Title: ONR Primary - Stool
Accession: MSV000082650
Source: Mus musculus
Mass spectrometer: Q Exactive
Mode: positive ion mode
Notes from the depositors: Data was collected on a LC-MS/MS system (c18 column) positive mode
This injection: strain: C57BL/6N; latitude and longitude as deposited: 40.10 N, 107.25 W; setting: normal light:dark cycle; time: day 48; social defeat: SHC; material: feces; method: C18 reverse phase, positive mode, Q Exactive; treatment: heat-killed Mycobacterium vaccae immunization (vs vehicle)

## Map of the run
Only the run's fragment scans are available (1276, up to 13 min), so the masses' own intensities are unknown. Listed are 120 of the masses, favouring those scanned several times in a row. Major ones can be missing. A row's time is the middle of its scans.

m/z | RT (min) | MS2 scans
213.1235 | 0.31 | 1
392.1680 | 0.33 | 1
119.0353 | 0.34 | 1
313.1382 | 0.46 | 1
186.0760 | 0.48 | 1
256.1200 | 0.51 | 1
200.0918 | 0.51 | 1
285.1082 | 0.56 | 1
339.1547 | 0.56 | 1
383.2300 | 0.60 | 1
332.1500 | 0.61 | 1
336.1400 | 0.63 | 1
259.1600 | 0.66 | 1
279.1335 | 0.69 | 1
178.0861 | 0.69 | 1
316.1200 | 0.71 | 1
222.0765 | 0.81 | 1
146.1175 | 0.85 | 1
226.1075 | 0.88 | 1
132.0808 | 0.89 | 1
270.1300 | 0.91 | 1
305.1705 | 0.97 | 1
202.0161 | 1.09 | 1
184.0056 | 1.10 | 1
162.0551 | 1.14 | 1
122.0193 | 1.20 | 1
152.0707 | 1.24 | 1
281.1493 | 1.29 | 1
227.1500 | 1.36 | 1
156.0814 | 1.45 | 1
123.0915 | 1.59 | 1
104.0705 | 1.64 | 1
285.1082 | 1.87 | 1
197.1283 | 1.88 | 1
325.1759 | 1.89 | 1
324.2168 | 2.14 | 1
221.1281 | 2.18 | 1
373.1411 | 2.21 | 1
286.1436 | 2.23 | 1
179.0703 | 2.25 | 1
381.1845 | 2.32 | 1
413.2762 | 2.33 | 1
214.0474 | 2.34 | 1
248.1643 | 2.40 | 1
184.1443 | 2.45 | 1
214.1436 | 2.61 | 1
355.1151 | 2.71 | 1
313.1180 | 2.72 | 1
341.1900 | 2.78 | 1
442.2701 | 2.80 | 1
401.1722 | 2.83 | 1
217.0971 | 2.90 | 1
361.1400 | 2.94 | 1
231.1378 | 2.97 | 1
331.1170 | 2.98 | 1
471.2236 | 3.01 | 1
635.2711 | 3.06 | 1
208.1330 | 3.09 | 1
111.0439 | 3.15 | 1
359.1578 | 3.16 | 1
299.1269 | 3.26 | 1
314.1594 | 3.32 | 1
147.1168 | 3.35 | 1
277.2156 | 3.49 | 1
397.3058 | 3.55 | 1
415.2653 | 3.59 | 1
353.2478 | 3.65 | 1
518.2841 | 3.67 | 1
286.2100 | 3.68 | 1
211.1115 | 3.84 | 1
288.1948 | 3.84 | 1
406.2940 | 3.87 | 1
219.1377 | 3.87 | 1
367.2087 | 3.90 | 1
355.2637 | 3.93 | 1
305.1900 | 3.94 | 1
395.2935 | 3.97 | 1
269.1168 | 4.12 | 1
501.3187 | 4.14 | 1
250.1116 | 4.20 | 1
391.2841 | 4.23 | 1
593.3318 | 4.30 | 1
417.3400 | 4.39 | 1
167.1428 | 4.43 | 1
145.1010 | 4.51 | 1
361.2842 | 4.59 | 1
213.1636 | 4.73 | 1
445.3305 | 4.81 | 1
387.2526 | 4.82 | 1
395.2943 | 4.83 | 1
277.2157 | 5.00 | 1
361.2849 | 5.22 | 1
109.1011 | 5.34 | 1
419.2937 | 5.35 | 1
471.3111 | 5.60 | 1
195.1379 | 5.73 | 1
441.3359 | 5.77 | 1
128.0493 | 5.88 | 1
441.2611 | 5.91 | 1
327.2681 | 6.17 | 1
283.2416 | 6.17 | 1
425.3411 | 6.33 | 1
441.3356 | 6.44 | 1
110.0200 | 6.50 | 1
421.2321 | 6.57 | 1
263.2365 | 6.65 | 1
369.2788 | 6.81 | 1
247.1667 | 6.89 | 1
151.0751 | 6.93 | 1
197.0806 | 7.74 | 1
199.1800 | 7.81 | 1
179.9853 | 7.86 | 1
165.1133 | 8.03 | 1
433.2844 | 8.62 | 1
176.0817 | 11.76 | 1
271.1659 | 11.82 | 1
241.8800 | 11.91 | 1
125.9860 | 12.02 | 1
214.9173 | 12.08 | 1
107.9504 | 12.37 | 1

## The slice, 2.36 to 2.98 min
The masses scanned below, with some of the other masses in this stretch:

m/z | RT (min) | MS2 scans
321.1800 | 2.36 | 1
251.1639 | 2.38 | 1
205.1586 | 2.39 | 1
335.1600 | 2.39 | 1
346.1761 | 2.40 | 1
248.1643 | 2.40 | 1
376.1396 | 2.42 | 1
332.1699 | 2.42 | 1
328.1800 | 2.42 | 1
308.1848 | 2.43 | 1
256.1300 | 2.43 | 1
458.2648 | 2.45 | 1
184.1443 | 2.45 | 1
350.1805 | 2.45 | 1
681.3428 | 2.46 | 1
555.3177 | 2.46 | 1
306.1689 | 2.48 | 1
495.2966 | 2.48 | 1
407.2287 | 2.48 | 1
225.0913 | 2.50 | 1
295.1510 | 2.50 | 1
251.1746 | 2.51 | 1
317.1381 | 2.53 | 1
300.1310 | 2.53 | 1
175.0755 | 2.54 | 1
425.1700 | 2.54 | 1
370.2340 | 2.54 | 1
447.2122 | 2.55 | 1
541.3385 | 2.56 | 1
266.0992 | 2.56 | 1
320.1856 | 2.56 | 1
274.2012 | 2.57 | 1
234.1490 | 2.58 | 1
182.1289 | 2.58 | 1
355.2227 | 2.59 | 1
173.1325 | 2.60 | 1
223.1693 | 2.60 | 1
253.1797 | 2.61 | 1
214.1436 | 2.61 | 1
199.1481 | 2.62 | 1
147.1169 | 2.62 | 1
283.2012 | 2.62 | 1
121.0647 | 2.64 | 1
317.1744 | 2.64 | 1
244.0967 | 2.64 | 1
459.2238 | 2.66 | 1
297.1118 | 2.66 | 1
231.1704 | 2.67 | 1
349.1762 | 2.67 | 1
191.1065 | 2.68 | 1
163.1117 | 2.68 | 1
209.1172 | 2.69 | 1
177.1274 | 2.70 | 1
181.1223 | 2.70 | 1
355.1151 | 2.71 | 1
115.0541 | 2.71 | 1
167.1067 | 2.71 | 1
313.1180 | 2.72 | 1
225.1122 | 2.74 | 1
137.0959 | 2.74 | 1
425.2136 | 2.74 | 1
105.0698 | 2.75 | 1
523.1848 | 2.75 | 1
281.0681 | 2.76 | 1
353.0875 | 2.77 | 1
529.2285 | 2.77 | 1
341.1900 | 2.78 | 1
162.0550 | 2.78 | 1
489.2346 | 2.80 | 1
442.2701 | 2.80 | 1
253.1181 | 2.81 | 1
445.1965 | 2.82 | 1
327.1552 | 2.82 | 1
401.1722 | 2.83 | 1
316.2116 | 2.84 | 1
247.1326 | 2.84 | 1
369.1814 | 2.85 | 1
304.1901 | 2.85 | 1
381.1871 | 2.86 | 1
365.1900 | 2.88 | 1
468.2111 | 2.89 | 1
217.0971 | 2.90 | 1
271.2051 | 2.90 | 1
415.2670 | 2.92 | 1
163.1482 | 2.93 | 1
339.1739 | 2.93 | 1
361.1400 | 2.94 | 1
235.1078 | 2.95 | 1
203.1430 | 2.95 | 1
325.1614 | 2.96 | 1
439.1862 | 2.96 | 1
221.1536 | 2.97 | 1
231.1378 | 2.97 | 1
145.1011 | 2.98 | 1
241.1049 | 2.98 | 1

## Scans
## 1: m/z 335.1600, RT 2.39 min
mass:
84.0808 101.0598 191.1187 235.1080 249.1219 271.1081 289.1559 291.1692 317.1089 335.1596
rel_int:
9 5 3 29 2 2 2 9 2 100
Ion C17H23N2O5+, likely [M+H]+ of C17H22N2O5; structure open. Confidence 0.74.
Assigned peaks: m/z 335.1596 precursor; m/z 291.1692 C16H23N2O3+ (loss of CO2); m/z 289.1559 C16H21N2O3+ (loss of CH2O2); m/z 271.1081 C15H15N2O3+; m/z 235.1080 C12H15N2O3+; m/z 191.1187 C11H15N2O+; m/z 101.0598 C5H9O2+; m/z 84.0808 C5H10N+

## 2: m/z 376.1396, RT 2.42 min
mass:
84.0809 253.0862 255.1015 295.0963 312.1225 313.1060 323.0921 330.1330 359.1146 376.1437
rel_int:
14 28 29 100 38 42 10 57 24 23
The ion is C19H22NO7+. Confidence 0.98.
Assigned peaks: m/z 330.1330 C18H20NO5+ (loss of CH2O2); m/z 323.0921 C19H15O5+ (loss of 2 H2O + NH3); m/z 313.1060 C18H17O5+ (loss of CH5NO2); m/z 312.1225 C18H18NO4+ (loss of CH2O2 + H2O); m/z 295.0963 C18H15O4+; m/z 255.1015 C16H15O3+; m/z 253.0862 C16H13O3+; m/z 84.0809 C5H10N+

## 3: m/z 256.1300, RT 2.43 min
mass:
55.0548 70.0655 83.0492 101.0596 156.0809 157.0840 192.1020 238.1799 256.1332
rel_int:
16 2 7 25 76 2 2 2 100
Small ions: 101.0596 C5H9O2+, 83.0492 C5H7O+, 55.0548 C4H7+. No formula scored well. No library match.

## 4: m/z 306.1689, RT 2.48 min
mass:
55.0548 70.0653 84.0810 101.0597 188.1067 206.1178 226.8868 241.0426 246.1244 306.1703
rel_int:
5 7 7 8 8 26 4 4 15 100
The ion is C17H24NO4+. Confidence 0.99.
Assigned peaks: m/z 306.1703 precursor; m/z 246.1244 C15H18O3+•; m/z 206.1178 C12H16NO2+; m/z 188.1067 C12H14NO+; m/z 101.0597 C5H9O2+; m/z 84.0810 C5H10N+; m/z 70.0653 C4H8N+; m/z 55.0548 C4H7+

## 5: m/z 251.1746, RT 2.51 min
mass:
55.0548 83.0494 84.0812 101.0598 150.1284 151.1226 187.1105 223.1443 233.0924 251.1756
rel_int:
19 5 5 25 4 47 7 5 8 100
The ion is C14H23N2O2+. Confidence 0.99.
Assigned peaks: m/z 251.1756 precursor; m/z 223.1443 C12H19N2O2+ (loss of C2H4); m/z 151.1226 C9H15N2+; m/z 150.1284 C10H16N+; m/z 101.0598 C5H9O2+; m/z 84.0812 C5H10N+; m/z 83.0494 C5H7O+; m/z 55.0548 C4H7+

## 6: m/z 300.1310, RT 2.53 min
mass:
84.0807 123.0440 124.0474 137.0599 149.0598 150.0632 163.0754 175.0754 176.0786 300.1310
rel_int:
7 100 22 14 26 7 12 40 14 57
Tentative composition C18H19O4+. The selected precursor is its M+1 isotope peak. Confidence 0.70.

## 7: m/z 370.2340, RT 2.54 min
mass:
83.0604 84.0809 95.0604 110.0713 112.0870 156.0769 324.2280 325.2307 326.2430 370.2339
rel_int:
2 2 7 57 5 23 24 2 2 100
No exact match. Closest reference: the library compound, CCCCCCCCCCCC(=O)NC(Cc1c[nH]cn1)C(=O)O ([M+H]+ 338.2438), shifted by +31.9898 (+O2). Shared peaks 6, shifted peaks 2. Formula C18H31N3O5, [M+H]+. Suggests two more oxygens. The link is tentative.
Assigned peaks: m/z 370.2339 precursor; m/z 324.2280 C17H30N3O3+ (loss of CH2O2); m/z 156.0769 C6H10N3O2+; m/z 112.0870 C5H10N3+; m/z 110.0713 C5H8N3+; m/z 95.0604 C5H7N2+; m/z 83.0604 C4H7N2+

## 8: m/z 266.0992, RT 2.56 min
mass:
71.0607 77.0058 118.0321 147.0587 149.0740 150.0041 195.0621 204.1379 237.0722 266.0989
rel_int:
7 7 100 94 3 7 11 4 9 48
Ion C9H20N3O2S2+, likely [M+H]+ of C9H19N3O2S2; structure open. Confidence 0.95. Class: Carboxylic acids and derivatives.
Structure candidates for C9H19N3O2S2 [M+H]+, most likely first: CC(=O)NCCSSCCNC(=O)CCN (in silico) 0.21; something else 0.79
Assigned peaks: m/z 266.0989 precursor; m/z 237.0722 C8H17N2O2S2+ (loss of CH3N); m/z 195.0621 C6H15N2OS2+ (loss of C3H5NO); m/z 150.0041 C4H8NOS2+; m/z 147.0587 C5H11N2OS+; m/z 118.0321 C4H8NOS+; m/z 77.0058 C2H5OS+; m/z 71.0607 C3H7N2+

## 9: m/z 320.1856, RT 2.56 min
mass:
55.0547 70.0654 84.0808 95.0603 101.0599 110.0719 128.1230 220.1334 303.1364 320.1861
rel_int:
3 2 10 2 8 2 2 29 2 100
The ion is C18H26NO4+. Confidence 0.98.
Assigned peaks: m/z 320.1861 precursor; m/z 220.1334 C13H18NO2+; m/z 101.0599 C5H9O2+; m/z 84.0808 C5H10N+; m/z 70.0654 C4H8N+; m/z 55.0547 C4H7+

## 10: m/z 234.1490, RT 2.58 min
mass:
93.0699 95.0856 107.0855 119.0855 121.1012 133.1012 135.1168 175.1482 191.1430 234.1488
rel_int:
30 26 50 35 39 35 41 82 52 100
Tentative composition C14H20NO2+. Confidence 0.82.
Assigned peaks: m/z 234.1488 precursor; m/z 191.1430 C13H19O+ (loss of HNCO); m/z 175.1482 C13H19+ (loss of CHNO2); m/z 135.1168 C10H15+ (loss of C4H5NO2); m/z 133.1012 C10H13+; m/z 121.1012 C9H13+; m/z 119.0855 C9H11+; m/z 107.0855 C8H11+; m/z 95.0856 C7H11+; m/z 93.0699 C7H9+

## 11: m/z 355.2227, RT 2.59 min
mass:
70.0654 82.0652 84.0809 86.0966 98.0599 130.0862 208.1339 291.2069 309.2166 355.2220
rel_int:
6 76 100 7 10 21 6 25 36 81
Ion C18H31N2O5+, likely [M+H]+ of C18H30N2O5; structure open. A better scan would help confirm this. Confidence 0.72.
Assigned peaks: m/z 355.2220 precursor; m/z 309.2166 C17H29N2O3+ (loss of CH2O2); m/z 291.2069 C17H27N2O2+ (loss of CH2O2 + H2O); m/z 208.1339 C12H18NO2+; m/z 130.0862 C6H12NO2+; m/z 98.0599 C5H8NO+; m/z 86.0966 C5H12N+; m/z 84.0809 C5H10N+; m/z 82.0652 C5H8N+; m/z 70.0654 C4H8N+

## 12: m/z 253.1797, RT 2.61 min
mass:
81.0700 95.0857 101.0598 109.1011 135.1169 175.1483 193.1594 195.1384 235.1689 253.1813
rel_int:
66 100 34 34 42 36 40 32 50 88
Ion C15H25O3+, likely [M+H]+ of C15H24O3; structure open. Confidence 0.73.
Assigned peaks: m/z 253.1813 precursor; m/z 235.1689 C15H23O2+ (loss of H2O); m/z 195.1384 C12H19O2+ (loss of C3H6O); m/z 193.1594 C13H21O+ (loss of C2H4O2); m/z 175.1483 C13H19+ (loss of C2H6O3); m/z 135.1169 C10H15+; m/z 109.1011 C8H13+; m/z 101.0598 C5H9O2+; m/z 95.0857 C7H11+; m/z 81.0700 C6H9+

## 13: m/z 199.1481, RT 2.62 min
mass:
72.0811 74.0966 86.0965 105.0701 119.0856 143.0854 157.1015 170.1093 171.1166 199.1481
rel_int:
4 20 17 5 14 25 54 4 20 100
Mass differences fit C2H4 to 171.1166, C3H6 to 157.1015, C4H8 to 143.0854. Small ions: 171.1166 C13H15+, 157.1015 C12H13+, 143.0854 C11H11+, 119.0856 C9H11+, 105.0701 C8H9+. No formula scored well. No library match.

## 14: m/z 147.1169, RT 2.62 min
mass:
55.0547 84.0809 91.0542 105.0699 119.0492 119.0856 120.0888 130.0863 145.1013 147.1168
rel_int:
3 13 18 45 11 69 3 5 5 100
Mass differences fit C2H4 to 119.0856, C3H6 to 105.0699, C4H8 to 91.0542. Small ions: 145.1013 C11H13+, 119.0856 C9H11+, 105.0699 C8H9+, 91.0542 C7H7+. Possible markers: 91.0542 (benzyl or tropylium). No formula scored well. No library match.

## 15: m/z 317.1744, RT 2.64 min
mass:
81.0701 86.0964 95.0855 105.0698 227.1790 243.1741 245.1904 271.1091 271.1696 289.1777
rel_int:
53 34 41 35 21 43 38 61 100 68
Mass differences fit CH2O2 to 271.1696, C2H2O3 to 243.1741. Small ions: 105.0698 C8H9+, 95.0855 C7H11+, 86.0964 C5H12N+, 81.0701 C6H9+. Possible markers: 86.0964 (leucine or isoleucine immonium). No formula scored well. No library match.

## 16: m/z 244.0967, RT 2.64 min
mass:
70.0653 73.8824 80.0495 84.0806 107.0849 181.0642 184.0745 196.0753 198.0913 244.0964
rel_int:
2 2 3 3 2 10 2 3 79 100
Ion C14H14NO3+, likely [M+H]+ of C14H13NO3; structure open. Confidence 0.84.
Assigned peaks: m/z 244.0964 precursor; m/z 198.0913 C13H12NO+ (loss of CH2O2); m/z 181.0642 C13H9O+ (loss of CH5NO2)

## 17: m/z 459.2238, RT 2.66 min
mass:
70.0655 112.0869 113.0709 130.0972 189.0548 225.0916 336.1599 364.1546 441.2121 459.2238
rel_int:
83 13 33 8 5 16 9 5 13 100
Ranked ion formulas (unconfirmed): C23H31N4O6+ 0.54. The first would be C23H30N4O6 as [M+H]+. Assuming C23H31N4O6+: fragments: 441.2121 C23H29N4O5+, 364.1546 C22H22NO4+, 336.1599 C21H22NO3+, 225.0916 C15H13O2+, 189.0548 C11H9O3+, 130.0972 C5H12N3O+, 113.0709 C5H9N2O+, 112.0869 C5H10N3+, 70.0655 C4H8N+. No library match.

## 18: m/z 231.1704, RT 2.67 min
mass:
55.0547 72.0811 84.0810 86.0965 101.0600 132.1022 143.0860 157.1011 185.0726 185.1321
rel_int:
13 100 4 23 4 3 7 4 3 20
C11H22N2O3, [M+H]+: ValylIsoleucine or an isomer (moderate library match). CCC(C)C(NC(=O)C(N)C(C)C)C(=O)O. Compound class: Organic acids and derivatives > Carboxylic acids and derivatives.
Assigned peaks: m/z 132.1022 C6H14NO2+ (loss of C5H9NO); m/z 86.0965 C5H12N+; m/z 84.0810 C5H10N+; m/z 72.0811 C4H10N+; m/z 55.0547 C4H7+

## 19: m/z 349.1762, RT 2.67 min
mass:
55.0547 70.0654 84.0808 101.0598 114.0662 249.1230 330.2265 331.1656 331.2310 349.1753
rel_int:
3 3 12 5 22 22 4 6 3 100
Tentative composition C18H25N2O5+. A better scan would help confirm this. Confidence 0.75.
Structure candidates for C18H24N2O5 [M+H]+, most likely first: Enalaprilat, CC(NC(CCc1ccccc1)C(=O)O)C(=O)N1CCCC1C(=O)O 0.15; Funebrine, CC1OC(=O)C(N=Cc2ccc(CO)n2C2C(=O)OC(C)C2C)C1C 0.04; something else 0.81
Assigned peaks: m/z 349.1753 precursor; m/z 331.1656 C18H23N2O4+ (loss of H2O); m/z 249.1230 C13H17N2O3+; m/z 101.0598 C5H9O2+; m/z 84.0808 C5H10N+; m/z 70.0654 C4H8N+; m/z 55.0547 C4H7+

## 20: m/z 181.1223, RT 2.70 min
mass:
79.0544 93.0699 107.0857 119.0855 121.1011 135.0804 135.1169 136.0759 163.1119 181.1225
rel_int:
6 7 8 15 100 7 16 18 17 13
Ion C11H17O2+, likely [M+H]+ of C11H16O2; structure open. Confidence 0.86.
Assigned peaks: m/z 181.1225 precursor; m/z 163.1119 C11H15O+ (loss of H2O); m/z 135.1169 C10H15+ (loss of CH2O2); m/z 135.0804 C9H11O+ (loss of C2H6O); m/z 121.1011 C9H13+ (loss of C2H4O2); m/z 119.0855 C9H11+ (loss of C2H6O2); m/z 107.0857 C8H11+ (loss of C3H6O2); m/z 93.0699 C7H9+ (loss of C4H8O2); m/z 79.0544 C6H7+

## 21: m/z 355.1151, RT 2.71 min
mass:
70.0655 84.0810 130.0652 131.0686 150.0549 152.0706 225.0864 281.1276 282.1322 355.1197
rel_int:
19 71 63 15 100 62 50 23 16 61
Small ions: 152.0706 C8H10NO2+, 130.0652 C9H8N+, 84.0810 C5H10N+, 70.0655 C4H8N+. Possible markers: 130.0652 (indole methylene), 84.0810 (lysine or pipecolate immonium), 70.0655 (proline immonium). No formula scored well. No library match.

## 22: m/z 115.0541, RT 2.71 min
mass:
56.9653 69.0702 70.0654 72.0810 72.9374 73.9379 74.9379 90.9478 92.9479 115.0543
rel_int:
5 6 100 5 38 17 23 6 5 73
No formula scored well. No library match.

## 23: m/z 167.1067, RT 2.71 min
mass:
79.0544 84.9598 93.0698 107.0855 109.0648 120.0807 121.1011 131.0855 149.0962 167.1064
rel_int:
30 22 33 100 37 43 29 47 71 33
Mass differences fit H2O to 149.0962, 2 H2O to 131.0855, CH2O2 to 121.1011, C2H4O2 to 107.0855. Ranked ion formulas (unconfirmed): C10H15O2+ 0.92. Assuming C10H15O2+: fragments: 149.0962 C10H13O+, 131.0855 C10H11+, 121.1011 C9H13+, 109.0648 C7H9O+, 107.0855 C8H11+, 93.0698 C7H9+, 79.0544 C6H7+. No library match.

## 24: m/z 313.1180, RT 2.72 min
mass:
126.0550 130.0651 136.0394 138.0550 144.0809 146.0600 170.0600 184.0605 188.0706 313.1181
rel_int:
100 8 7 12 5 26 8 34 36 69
Tentatively Calipyridone C, Cc1cc(O)cc(=O)n1C(Cc1c[nH]c2ccccc12)C(=O)O (C17H16N2O4, [M+H]+). Confidence 0.52.
Structure candidates for C17H16N2O4 [M+H]+, most likely first: Calipyridone C, Cc1cc(O)cc(=O)n1C(Cc1c[nH]c2ccccc12)C(=O)O 0.52; something else 0.48
Assigned peaks: m/z 313.1181 precursor; m/z 188.0706 C11H10NO2+; m/z 184.0605 C8H10NO4+; m/z 170.0600 C11H8NO+; m/z 146.0600 C9H8NO+; m/z 144.0809 C10H10N+; m/z 138.0550 C7H8NO2+; m/z 136.0394 C7H6NO2+; m/z 130.0651 C9H8N+; m/z 126.0550 C6H8NO2+

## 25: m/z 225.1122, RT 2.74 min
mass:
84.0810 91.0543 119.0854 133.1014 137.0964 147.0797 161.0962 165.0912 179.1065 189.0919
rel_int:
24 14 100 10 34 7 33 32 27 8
Best formula C12H16O4 as [M+H]+; not identified further.
Assigned peaks: m/z 189.0919 C12H13O2+ (loss of 2 H2O); m/z 179.1065 C11H15O2+ (loss of CH2O2); m/z 165.0912 C10H13O2+ (loss of C2H4O2); m/z 161.0962 C11H13O+ (loss of CH2O2 + H2O); m/z 147.0797 C10H11O+ (loss of C2H6O3); m/z 137.0964 C9H13O+ (loss of C3H4O3); m/z 133.1014 C10H13+ (loss of C2H4O4); m/z 119.0854 C9H11+; m/z 91.0543 C7H7+

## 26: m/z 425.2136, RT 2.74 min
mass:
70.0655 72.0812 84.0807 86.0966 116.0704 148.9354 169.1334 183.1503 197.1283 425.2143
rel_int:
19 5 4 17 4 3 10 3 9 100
Small ions: 169.1334 C9H17N2O+, 116.0704 C5H10NO2+, 86.0966 C5H12N+, 84.0807 C5H10N+, 72.0812 C4H10N+, 70.0655 C4H8N+. Possible markers: 86.0966 (leucine or isoleucine immonium), 84.0807 (lysine or pipecolate immonium), 70.0655 (proline immonium). Ranked ion formulas (unconfirmed): C17H33N2O10+ 0.08. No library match.

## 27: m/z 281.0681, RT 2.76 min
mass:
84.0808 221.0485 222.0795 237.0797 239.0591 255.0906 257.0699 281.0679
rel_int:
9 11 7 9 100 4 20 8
Mass differences fit C2H2O to 239.0591, C2H4O2 to 221.0485. Small ions: 84.0808 C5H10N+. Ranked ion formulas (unconfirmed): C10H17O7S+ 0.20; C13H14ClN2O3+ 0.12. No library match.

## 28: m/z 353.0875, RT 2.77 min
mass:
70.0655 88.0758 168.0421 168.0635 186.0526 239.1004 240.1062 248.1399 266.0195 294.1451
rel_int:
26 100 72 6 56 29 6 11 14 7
Likely metal adduct ion. Confidence 0.54.

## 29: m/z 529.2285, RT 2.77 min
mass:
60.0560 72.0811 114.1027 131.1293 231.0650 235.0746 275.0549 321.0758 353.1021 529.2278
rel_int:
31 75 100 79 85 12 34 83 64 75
Tentative composition C26H33N4O8+. Confidence 0.54.
Assigned peaks: m/z 529.2278 precursor; m/z 353.1021 C20H17O6+; m/z 321.0758 C19H13O5+; m/z 275.0549 C14H11O6+; m/z 235.0746 C16H11O2+; m/z 231.0650 C13H11O4+; m/z 131.1293 C5H15N4+; m/z 114.1027 C5H12N3+; m/z 72.0811 C4H10N+

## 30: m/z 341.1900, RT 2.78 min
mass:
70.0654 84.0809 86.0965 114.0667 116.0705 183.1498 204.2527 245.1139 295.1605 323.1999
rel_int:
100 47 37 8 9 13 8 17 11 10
Small ions: 116.0705 C5H10NO2+, 86.0965 C5H12N+, 84.0809 C5H10N+, 70.0654 C4H8N+. Possible markers: 86.0965 (leucine or isoleucine immonium), 84.0809 (lysine or pipecolate immonium), 70.0654 (proline immonium). No formula scored well. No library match.

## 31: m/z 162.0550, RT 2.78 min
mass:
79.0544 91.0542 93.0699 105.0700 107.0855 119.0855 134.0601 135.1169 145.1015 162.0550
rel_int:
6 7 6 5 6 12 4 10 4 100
Tentative composition C9H8NO2+.

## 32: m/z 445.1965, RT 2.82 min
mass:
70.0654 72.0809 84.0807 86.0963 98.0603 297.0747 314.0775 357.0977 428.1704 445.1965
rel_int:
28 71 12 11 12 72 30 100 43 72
Level 4: C23H29N2O7+.
Assigned peaks: m/z 445.1965 precursor; m/z 428.1704 C23H26NO7+ (loss of NH3); m/z 357.0977 C19H17O7+ (loss of C4H12N2); m/z 314.0775 C17H14O6+•; m/z 297.0747 C17H13O5+; m/z 98.0603 C5H8NO+; m/z 86.0963 C5H12N+; m/z 84.0807 C5H10N+; m/z 72.0809 C4H10N+; m/z 70.0654 C4H8N+

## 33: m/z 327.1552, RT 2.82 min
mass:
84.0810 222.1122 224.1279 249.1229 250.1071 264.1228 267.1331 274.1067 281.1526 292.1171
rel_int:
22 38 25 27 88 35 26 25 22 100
Formula only (level 4): C15H22N2O6, [M+H]+.
Assigned peaks: m/z 292.1171 C15H18NO5+ (loss of H2O + NH3); m/z 274.1067 C15H16NO4+ (loss of 2 H2O + NH3); m/z 267.1331 C13H19N2O4+ (loss of C2H4O2); m/z 264.1228 C14H18NO4+ (loss of CH5NO2); m/z 250.1071 C13H16NO4+ (loss of C2H7NO2); m/z 249.1229 C13H17N2O3+ (loss of C2H6O3); m/z 224.1279 C12H18NO3+; m/z 222.1122 C12H16NO3+; m/z 84.0810 C5H10N+

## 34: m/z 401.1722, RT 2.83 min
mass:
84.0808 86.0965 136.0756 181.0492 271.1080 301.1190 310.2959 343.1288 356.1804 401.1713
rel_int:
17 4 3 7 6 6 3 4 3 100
Small ions: 136.0756 C8H10NO+, 86.0965 C5H12N+, 84.0808 C5H10N+. Possible markers: 136.0756 (tyrosine immonium), 86.0965 (leucine or isoleucine immonium), 84.0808 (lysine or pipecolate immonium). No formula scored well. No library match.

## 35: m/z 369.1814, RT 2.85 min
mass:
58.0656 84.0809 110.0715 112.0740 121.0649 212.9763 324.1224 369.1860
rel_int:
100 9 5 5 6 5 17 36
Small ions: 121.0649 C8H9O+, 84.0809 C5H10N+, 58.0656 C3H8N+. No formula scored well. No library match.

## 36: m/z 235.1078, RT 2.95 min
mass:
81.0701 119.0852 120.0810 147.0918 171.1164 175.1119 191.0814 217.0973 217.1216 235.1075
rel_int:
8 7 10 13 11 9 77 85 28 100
Ion C12H15N2O3+, likely [M+H]+ of C12H14N2O3; structure open. Confidence 0.93.
Structure candidates for C12H14N2O3 [M+H]+, most likely first: 4-(2-hydroxyethyl)-6,7-dimethyl-1H-quinoxaline-2,3-dione, Cc1cc2[nH]c(=O)c(=O)n(CCO)c2cc1C 0.29; something else 0.71
Assigned peaks: m/z 235.1075 precursor; m/z 217.0973 C12H13N2O2+ (loss of H2O); m/z 191.0814 C10H11N2O2+ (loss of C2H4O); m/z 147.0918 C9H11N2+ (loss of C3H4O3); m/z 120.0810 C8H10N+; m/z 119.0852 C9H11+; m/z 81.0701 C6H9+

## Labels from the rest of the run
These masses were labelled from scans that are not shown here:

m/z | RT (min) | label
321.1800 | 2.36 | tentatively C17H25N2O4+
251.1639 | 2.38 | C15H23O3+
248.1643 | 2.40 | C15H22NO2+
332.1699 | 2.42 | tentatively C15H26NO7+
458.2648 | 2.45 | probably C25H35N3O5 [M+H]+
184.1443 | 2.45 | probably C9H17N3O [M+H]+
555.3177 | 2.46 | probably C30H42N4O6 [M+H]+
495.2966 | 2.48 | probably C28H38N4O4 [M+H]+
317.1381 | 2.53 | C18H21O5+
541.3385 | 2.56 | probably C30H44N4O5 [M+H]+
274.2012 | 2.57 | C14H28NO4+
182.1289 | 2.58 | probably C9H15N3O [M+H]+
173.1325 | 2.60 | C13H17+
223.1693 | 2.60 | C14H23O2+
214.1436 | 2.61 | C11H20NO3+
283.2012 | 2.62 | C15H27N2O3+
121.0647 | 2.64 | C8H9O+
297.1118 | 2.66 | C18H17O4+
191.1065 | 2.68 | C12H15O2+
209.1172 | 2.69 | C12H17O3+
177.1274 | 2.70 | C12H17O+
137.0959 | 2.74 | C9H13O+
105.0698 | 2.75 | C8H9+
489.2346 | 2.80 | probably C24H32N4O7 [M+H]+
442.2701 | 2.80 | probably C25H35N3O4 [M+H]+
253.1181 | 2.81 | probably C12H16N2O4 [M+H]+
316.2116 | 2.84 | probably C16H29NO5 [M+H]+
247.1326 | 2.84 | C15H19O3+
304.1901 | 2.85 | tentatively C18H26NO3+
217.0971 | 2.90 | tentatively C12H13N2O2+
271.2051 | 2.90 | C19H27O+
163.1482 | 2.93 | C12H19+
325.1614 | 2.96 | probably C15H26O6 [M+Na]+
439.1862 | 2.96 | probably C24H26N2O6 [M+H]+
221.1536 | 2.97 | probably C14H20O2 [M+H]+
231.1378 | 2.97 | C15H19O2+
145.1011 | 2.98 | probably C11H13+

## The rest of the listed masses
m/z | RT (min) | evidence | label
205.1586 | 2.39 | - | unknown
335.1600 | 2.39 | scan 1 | probably C17H22N2O5 [M+H]+
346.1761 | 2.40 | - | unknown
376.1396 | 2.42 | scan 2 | C19H22NO7+
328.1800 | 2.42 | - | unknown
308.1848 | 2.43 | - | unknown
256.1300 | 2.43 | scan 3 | unknown
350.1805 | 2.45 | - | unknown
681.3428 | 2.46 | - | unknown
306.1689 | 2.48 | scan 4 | C17H24NO4+
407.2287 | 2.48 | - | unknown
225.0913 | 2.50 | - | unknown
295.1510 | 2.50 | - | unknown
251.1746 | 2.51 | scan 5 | C14H23N2O2+
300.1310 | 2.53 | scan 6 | perhaps an isotope peak of C18H19O4+
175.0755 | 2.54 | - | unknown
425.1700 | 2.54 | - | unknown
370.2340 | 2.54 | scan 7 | probably C18H31N3O5 [M+H]+
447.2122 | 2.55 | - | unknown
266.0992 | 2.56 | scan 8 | probably C9H19N3O2S2 [M+H]+
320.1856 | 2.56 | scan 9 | C18H26NO4+
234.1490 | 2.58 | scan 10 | tentatively C14H20NO2+
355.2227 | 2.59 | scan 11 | probably C18H30N2O5 [M+H]+
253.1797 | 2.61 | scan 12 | probably C15H24O3 [M+H]+
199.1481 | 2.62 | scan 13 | unknown
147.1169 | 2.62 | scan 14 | unknown
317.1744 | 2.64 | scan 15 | unknown
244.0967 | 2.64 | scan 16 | probably C14H13NO3 [M+H]+
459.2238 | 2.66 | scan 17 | unknown
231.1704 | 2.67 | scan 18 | tentatively ValylIsoleucine or an isomer, C11H22N2O3 [M+H]+
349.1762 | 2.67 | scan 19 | tentatively C18H25N2O5+
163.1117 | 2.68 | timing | probably [M+H-H2O]+ of the molecule that gives 181.1223 (C11H16O2)
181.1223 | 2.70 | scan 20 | probably C11H16O2 [M+H]+
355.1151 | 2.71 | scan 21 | unknown
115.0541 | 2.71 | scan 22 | unknown
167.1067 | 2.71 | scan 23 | unknown
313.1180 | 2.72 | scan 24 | tentatively Calipyridone C, C17H16N2O4 [M+H]+
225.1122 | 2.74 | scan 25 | probably C12H16O4 [M+H]+
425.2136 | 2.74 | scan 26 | unknown
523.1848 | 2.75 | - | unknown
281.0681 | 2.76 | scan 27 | unknown
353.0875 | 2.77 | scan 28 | probably a metal adduct ion
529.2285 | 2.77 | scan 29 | tentatively C26H33N4O8+
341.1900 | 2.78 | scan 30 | unknown
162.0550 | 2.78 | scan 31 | tentatively C9H8NO2+
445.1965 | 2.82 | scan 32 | C23H29N2O7+
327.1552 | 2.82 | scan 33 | probably C15H22N2O6 [M+H]+
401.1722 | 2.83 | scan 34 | unknown
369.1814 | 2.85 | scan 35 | unknown
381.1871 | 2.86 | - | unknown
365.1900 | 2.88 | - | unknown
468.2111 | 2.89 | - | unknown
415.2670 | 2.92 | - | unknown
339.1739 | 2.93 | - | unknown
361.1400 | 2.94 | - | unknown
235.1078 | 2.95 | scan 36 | probably C12H14N2O3 [M+H]+
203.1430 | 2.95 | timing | probably [M+H-H2O]+ of the molecule that gives 221.1536 (C14H20O2)
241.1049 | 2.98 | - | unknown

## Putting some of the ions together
- At 2.70 min, 2 masses probably come from one molecule, C11H16O2: 181.1223 [M+H]+ and 163.1117 [M+H-H2O]+.
- At 2.97 min, 2 masses probably come from one molecule, C14H20O2: 221.1536 [M+H]+ and 203.1430 [M+H-H2O]+.